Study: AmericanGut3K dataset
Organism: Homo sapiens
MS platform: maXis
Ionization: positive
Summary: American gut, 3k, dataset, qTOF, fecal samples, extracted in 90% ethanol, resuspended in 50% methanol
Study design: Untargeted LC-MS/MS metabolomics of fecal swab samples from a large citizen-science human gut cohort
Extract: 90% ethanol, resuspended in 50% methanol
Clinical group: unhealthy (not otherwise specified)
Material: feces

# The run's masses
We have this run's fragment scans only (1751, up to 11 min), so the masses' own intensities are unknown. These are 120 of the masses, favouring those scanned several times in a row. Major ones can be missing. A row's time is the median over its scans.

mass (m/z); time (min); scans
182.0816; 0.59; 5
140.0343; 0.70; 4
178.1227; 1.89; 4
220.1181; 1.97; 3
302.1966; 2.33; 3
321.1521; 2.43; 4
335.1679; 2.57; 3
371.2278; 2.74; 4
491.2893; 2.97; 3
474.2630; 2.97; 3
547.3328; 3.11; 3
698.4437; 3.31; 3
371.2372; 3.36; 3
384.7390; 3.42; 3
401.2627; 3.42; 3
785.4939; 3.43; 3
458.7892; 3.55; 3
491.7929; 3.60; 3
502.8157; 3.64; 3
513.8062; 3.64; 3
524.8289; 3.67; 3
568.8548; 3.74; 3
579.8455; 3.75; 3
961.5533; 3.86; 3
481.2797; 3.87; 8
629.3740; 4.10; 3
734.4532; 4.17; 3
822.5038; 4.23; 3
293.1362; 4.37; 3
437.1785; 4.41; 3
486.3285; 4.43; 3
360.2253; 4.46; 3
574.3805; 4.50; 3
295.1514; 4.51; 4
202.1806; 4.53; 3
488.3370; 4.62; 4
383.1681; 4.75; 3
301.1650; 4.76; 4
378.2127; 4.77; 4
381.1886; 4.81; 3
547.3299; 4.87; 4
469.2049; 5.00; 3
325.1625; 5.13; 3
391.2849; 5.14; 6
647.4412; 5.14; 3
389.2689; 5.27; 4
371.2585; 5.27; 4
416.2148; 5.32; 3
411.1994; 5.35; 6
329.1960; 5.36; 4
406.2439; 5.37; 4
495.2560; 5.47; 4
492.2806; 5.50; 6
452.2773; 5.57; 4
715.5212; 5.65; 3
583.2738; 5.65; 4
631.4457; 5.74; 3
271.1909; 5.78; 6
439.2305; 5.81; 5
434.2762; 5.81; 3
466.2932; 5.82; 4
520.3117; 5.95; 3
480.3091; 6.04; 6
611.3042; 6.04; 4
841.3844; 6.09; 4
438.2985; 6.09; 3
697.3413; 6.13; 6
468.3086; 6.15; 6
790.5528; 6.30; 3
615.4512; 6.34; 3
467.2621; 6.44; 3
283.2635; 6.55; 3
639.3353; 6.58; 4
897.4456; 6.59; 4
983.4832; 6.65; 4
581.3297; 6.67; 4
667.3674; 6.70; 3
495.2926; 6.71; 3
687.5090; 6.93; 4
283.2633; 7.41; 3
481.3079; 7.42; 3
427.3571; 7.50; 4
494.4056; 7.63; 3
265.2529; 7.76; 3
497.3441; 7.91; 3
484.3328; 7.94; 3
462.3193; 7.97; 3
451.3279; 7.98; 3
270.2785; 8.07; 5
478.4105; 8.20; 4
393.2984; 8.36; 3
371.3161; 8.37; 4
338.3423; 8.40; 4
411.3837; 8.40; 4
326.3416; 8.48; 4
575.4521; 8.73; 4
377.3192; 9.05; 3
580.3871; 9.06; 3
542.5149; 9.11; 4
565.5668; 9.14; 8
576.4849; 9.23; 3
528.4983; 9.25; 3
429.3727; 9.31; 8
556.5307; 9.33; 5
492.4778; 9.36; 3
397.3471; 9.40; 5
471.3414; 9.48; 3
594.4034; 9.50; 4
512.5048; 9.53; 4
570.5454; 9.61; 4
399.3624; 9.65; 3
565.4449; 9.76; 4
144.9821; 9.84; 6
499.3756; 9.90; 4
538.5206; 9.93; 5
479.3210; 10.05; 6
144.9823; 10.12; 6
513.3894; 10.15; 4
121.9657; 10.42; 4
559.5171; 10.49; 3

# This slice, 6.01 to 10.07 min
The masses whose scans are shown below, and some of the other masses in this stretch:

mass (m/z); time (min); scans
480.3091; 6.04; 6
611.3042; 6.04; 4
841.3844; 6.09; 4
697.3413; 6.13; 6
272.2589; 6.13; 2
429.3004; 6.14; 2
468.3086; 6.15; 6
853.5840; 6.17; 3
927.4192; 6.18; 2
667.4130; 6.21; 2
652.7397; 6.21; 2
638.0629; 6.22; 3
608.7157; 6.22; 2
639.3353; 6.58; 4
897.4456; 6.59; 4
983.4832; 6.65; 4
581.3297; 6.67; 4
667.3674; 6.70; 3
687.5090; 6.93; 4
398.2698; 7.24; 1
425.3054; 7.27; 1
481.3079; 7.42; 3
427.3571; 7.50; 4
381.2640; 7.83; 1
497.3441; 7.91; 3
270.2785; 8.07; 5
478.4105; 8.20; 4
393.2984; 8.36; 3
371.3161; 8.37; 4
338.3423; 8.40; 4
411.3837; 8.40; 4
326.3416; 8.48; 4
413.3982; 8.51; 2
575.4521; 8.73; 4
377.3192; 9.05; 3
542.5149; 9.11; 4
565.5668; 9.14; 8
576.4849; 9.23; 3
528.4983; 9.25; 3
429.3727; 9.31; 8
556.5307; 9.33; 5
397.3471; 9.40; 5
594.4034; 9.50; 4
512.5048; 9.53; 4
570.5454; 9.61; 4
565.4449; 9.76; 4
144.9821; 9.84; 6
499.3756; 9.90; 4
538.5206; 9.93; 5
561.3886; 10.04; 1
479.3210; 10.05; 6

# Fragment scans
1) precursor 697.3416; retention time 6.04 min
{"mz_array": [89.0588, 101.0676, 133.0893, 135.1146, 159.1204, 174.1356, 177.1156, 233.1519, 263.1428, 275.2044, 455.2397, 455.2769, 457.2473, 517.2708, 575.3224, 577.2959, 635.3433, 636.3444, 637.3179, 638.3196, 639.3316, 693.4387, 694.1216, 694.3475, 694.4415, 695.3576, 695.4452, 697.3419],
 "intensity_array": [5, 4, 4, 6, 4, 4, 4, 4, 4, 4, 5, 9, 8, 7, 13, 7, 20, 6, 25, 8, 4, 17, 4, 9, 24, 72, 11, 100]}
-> Ion formula probably C33H54NaO14+.

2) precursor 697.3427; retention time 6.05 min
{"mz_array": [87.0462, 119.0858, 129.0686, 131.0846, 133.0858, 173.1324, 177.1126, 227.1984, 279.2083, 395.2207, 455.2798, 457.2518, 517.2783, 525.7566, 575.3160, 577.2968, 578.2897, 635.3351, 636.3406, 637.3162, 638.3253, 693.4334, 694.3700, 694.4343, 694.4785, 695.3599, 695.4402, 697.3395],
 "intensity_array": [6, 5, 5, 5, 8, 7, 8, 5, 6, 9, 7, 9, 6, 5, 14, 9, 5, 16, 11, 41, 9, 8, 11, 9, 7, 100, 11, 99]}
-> Ion formula probably C33H54NaO14+. This scan alone may not settle the call.

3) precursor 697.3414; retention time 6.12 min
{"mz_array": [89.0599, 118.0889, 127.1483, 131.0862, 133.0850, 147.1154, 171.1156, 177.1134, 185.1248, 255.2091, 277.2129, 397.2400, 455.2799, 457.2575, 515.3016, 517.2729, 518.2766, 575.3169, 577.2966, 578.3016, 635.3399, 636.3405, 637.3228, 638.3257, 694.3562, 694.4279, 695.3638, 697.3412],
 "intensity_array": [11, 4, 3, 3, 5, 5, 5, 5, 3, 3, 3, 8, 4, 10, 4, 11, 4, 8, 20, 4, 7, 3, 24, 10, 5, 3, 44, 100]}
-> Ion formula probably C33H54NaO14+. This scan alone may not settle the call.

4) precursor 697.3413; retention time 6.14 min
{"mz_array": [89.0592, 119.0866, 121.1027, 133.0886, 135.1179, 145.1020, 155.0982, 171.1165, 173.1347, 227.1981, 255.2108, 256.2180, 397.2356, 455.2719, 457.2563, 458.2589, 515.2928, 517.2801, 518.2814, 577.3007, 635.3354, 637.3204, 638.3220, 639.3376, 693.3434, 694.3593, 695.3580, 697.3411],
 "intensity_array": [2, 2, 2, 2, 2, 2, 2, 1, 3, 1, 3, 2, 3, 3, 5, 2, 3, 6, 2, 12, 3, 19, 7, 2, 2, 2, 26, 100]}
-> Ion formula probably C33H54NaO14+. This scan alone may not settle the call.

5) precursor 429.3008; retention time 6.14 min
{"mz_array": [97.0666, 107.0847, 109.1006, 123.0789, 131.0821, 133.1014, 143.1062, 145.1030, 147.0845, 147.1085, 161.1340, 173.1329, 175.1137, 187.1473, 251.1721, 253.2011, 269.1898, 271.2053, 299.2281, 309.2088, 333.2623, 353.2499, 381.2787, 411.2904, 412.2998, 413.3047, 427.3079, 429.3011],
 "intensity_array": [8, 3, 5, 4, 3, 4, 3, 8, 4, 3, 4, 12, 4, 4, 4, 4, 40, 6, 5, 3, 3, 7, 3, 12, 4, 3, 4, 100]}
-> Likely formula C27H40O4 ([M+H]+, ion C27H41O4+). This scan alone may not settle the call.
Candidates for C27H40O4 [M+H]+, with the chance of each:
  CC1C2C(CC3C4CC=C5CC(=O)CCC5(C)C4CCC32C)OC12CCC(C)(O)CO2, p=9%
  CC1C2C(CC3C4CC=C5CC(=O)CCC5(C)C4CCC32C)OC12CCC(C)(CO)O2 (in silico), p=9%
  CC(CCC1OC2CC3C4CCC5=CC(=O)CCC5(C)C4CCC3(C)C2C1C)C(=O)O, p=3%
  CC1COC2(OC3CC4C5CCC6CC(=O)C=CC6(C)C5CCC4(C)C3C2C)C(O)C1 (in silico), p=3%
  not listed, p=76%
Assigned peaks:
  107.0847: C8H11+
  109.1006: C8H13+
  143.1062: C8H15O2+
  173.1329: C13H17+
  269.1898: C19H25O+
  271.2053: C19H27O+
  381.2787: C26H37O2+
  411.2904: C27H39O3+
  429.3011: precursor

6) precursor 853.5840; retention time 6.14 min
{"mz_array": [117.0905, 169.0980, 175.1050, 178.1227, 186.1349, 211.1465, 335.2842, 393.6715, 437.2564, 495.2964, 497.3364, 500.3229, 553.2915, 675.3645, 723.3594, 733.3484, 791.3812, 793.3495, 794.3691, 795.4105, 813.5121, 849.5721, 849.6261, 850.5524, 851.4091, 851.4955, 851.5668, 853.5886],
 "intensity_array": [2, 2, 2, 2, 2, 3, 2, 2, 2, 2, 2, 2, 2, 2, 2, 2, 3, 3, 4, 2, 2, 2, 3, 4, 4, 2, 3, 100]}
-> Ion formula probably C42H86NaO15+. Another ion of the same compound would help confirm this.

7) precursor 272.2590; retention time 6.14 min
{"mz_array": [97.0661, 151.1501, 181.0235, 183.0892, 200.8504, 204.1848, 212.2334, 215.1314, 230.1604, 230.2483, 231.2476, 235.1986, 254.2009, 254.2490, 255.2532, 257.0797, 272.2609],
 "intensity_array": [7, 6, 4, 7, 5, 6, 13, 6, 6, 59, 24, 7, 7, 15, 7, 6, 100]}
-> Losses from the precursor: H2O to 254.2490, C2H2O to 230.2483. No formula scored well. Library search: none.

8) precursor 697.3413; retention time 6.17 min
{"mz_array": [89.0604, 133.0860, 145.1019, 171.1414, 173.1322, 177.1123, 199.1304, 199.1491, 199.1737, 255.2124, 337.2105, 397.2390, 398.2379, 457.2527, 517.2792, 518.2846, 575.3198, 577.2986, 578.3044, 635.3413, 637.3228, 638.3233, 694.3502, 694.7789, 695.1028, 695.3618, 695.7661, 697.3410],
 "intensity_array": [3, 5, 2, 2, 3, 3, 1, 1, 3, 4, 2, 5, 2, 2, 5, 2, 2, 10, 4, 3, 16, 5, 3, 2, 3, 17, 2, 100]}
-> Ion formula probably C33H54NaO14+. This scan alone may not settle the call.

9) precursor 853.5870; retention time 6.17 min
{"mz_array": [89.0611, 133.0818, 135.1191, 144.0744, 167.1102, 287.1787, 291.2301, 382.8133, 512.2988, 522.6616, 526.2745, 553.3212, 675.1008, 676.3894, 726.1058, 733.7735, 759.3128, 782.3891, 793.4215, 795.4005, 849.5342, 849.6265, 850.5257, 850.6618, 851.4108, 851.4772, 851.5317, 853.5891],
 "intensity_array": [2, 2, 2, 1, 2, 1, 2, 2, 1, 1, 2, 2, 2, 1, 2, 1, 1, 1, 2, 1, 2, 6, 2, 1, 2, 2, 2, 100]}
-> Ion formula probably C42H86NaO15+. Another ion of the same compound would help confirm this.

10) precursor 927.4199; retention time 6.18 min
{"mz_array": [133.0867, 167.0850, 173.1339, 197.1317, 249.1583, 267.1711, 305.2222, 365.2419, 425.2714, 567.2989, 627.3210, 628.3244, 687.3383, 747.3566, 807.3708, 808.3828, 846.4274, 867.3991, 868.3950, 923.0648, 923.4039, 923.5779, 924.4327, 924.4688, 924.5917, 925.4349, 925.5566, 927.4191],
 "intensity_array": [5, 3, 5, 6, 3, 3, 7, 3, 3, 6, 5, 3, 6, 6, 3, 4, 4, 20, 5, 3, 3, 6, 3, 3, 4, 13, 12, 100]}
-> Ion formula probably C43H68NaO20+.

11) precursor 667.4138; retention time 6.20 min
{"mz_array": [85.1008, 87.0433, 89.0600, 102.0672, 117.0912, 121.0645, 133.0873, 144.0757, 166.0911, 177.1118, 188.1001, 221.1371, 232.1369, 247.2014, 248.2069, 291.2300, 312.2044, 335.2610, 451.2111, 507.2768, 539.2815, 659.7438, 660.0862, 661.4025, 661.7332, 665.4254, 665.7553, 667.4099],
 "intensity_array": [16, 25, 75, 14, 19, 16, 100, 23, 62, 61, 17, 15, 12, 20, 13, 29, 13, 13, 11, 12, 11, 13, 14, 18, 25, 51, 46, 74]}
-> By mass alone: 121.0645 C8H9O+, 117.0912 C6H13O2+, 89.0600 C4H9O2+, 85.1008 C6H13+. Possible markers: 89.0600 (polyethylene glycol unit). No formula scored well. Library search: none.

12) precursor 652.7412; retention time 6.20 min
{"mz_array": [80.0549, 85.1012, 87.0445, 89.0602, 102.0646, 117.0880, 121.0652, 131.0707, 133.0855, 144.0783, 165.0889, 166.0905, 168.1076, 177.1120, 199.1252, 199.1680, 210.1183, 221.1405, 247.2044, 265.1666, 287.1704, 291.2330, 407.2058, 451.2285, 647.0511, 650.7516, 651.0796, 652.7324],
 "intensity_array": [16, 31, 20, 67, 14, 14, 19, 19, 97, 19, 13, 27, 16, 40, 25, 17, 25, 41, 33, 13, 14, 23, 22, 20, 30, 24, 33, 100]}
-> By mass alone: 131.0707 C6H11O3+, 121.0652 C8H9O+, 89.0602 C4H9O2+, 87.0445 C4H7O2+, 85.1012 C6H13+. Possible markers: 89.0602 (polyethylene glycol unit). No formula scored well. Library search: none.

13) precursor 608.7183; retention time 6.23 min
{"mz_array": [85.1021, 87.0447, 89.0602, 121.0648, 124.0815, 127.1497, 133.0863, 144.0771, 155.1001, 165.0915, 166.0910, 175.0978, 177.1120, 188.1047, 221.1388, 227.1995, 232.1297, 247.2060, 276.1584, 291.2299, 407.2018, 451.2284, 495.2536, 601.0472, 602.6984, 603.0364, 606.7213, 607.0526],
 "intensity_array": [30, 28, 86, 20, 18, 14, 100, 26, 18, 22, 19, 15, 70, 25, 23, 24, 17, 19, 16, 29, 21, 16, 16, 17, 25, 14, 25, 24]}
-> By mass alone: 165.0915 C10H13O2+, 144.0771 C5H10N3O2+, 121.0648 C8H9O+, 89.0602 C4H9O2+, 87.0447 C4H7O2+. Possible markers: 89.0602 (polyethylene glycol unit). No formula scored well. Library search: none.

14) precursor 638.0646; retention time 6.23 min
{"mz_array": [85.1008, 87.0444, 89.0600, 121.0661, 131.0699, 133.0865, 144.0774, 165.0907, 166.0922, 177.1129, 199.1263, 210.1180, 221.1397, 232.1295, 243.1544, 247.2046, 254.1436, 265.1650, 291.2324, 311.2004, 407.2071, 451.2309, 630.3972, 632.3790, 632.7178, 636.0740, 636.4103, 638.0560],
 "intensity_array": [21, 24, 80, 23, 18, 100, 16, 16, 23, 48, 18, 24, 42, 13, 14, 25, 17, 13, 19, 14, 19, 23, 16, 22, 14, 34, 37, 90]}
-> By mass alone: 144.0774 C5H10N3O2+, 89.0600 C4H9O2+, 87.0444 C4H7O2+, 85.1008 C6H13+. Possible markers: 89.0600 (polyethylene glycol unit). No formula scored well. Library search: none.

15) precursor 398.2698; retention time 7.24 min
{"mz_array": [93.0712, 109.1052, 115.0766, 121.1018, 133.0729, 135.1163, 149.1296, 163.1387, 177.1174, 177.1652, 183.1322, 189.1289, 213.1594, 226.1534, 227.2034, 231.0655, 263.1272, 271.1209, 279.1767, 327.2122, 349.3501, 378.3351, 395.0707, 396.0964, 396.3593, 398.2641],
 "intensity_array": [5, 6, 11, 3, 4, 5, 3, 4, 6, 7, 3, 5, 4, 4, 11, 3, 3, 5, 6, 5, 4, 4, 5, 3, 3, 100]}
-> Ion formula probably C25H36NO3+. This scan alone may not settle the call.

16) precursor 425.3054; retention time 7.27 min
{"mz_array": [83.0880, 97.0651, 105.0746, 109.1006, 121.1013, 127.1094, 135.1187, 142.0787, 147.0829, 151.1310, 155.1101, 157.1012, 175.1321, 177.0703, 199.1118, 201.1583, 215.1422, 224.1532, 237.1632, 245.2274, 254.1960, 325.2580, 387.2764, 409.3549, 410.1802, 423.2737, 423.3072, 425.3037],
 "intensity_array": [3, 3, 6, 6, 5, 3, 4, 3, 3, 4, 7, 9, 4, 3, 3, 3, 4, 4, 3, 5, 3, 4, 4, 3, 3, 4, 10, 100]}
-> Ion formula probably C28H41O3+.

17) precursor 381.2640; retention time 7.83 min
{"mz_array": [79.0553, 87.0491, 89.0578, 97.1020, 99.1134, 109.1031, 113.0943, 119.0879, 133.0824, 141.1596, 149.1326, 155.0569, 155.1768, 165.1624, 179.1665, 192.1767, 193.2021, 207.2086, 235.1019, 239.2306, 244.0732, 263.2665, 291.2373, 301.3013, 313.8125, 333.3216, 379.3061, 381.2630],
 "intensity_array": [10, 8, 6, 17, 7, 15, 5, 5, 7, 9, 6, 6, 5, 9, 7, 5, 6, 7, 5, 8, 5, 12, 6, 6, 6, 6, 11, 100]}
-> Ion formula probably C22H37O5+.

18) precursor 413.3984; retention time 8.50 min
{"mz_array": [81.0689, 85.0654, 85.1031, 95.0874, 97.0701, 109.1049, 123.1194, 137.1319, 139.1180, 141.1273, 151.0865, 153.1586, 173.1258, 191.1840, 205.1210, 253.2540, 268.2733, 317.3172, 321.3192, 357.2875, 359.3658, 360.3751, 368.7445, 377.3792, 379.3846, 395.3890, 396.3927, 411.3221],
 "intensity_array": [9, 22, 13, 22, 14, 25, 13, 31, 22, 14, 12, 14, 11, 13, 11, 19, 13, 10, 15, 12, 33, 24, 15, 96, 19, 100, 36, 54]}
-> Ion formula C26H53O3+; adduct and structure open. This scan alone may not settle the call.

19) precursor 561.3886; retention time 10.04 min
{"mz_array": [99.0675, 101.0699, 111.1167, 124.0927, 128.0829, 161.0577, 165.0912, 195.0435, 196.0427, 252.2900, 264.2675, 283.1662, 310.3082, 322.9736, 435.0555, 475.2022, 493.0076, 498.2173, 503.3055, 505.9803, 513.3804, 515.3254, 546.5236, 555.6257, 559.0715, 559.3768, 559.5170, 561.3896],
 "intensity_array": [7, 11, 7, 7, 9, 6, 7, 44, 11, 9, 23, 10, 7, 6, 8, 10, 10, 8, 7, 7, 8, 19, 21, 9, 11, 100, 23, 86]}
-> By mass alone: 165.0912 C10H13O2+, 111.1167 C8H15+. No formula scored well. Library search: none.

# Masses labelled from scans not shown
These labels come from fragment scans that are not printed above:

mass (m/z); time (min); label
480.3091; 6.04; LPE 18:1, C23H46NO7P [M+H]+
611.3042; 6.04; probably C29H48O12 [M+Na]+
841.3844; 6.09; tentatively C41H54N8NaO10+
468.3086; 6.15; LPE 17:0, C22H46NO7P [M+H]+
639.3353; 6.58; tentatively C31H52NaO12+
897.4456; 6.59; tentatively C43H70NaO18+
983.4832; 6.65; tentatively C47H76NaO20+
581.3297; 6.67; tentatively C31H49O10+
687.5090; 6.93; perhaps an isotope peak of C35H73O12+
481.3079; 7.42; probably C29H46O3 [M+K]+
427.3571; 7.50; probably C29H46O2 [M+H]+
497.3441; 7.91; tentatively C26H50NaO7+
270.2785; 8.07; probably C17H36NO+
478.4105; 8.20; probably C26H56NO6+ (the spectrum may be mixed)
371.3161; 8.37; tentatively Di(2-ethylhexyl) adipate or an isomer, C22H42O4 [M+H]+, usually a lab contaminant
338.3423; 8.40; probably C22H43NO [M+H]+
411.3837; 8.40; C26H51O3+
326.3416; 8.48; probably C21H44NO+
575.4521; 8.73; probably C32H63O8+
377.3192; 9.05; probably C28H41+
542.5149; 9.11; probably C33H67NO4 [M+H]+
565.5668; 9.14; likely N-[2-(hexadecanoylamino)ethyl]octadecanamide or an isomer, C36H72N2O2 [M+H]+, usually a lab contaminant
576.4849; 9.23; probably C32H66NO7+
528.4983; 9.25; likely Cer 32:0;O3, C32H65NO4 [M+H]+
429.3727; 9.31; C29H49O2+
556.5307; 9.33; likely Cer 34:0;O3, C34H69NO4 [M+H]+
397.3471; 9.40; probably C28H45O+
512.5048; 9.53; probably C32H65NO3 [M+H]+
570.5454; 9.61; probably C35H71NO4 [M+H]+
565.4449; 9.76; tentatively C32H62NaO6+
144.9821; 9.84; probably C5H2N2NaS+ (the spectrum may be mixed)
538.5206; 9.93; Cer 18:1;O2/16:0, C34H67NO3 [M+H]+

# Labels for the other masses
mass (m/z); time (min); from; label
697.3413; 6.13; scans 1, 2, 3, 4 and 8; tentatively C33H54NaO14+
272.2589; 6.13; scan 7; no label
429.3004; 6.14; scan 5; probably C27H40O4 [M+H]+
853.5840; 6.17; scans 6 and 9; tentatively C42H86NaO15+
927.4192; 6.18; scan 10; tentatively C43H68NaO20+
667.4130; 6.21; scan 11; no label
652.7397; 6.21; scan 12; no label
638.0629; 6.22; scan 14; no label
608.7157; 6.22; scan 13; no label
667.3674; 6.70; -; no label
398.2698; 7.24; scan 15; tentatively C25H36NO3+
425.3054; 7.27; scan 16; tentatively C28H41O3+
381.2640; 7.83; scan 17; tentatively C22H37O5+
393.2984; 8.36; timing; probably [M+Na]+ of the molecule that gives 371.3161 (tentatively Di(2-ethylhexyl) adipate or an isomer), usually a lab contaminant
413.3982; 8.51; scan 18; probably C26H53O3+
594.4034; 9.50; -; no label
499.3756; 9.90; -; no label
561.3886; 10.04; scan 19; no label
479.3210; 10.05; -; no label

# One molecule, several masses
- At 8.37 min, 2 masses probably come from one molecule, tentatively Di(2-ethylhexyl) adipate or an isomer (C22H42O4), usually a lab contaminant: 371.3161 [M+H]+ and 393.2984 [M+Na]+.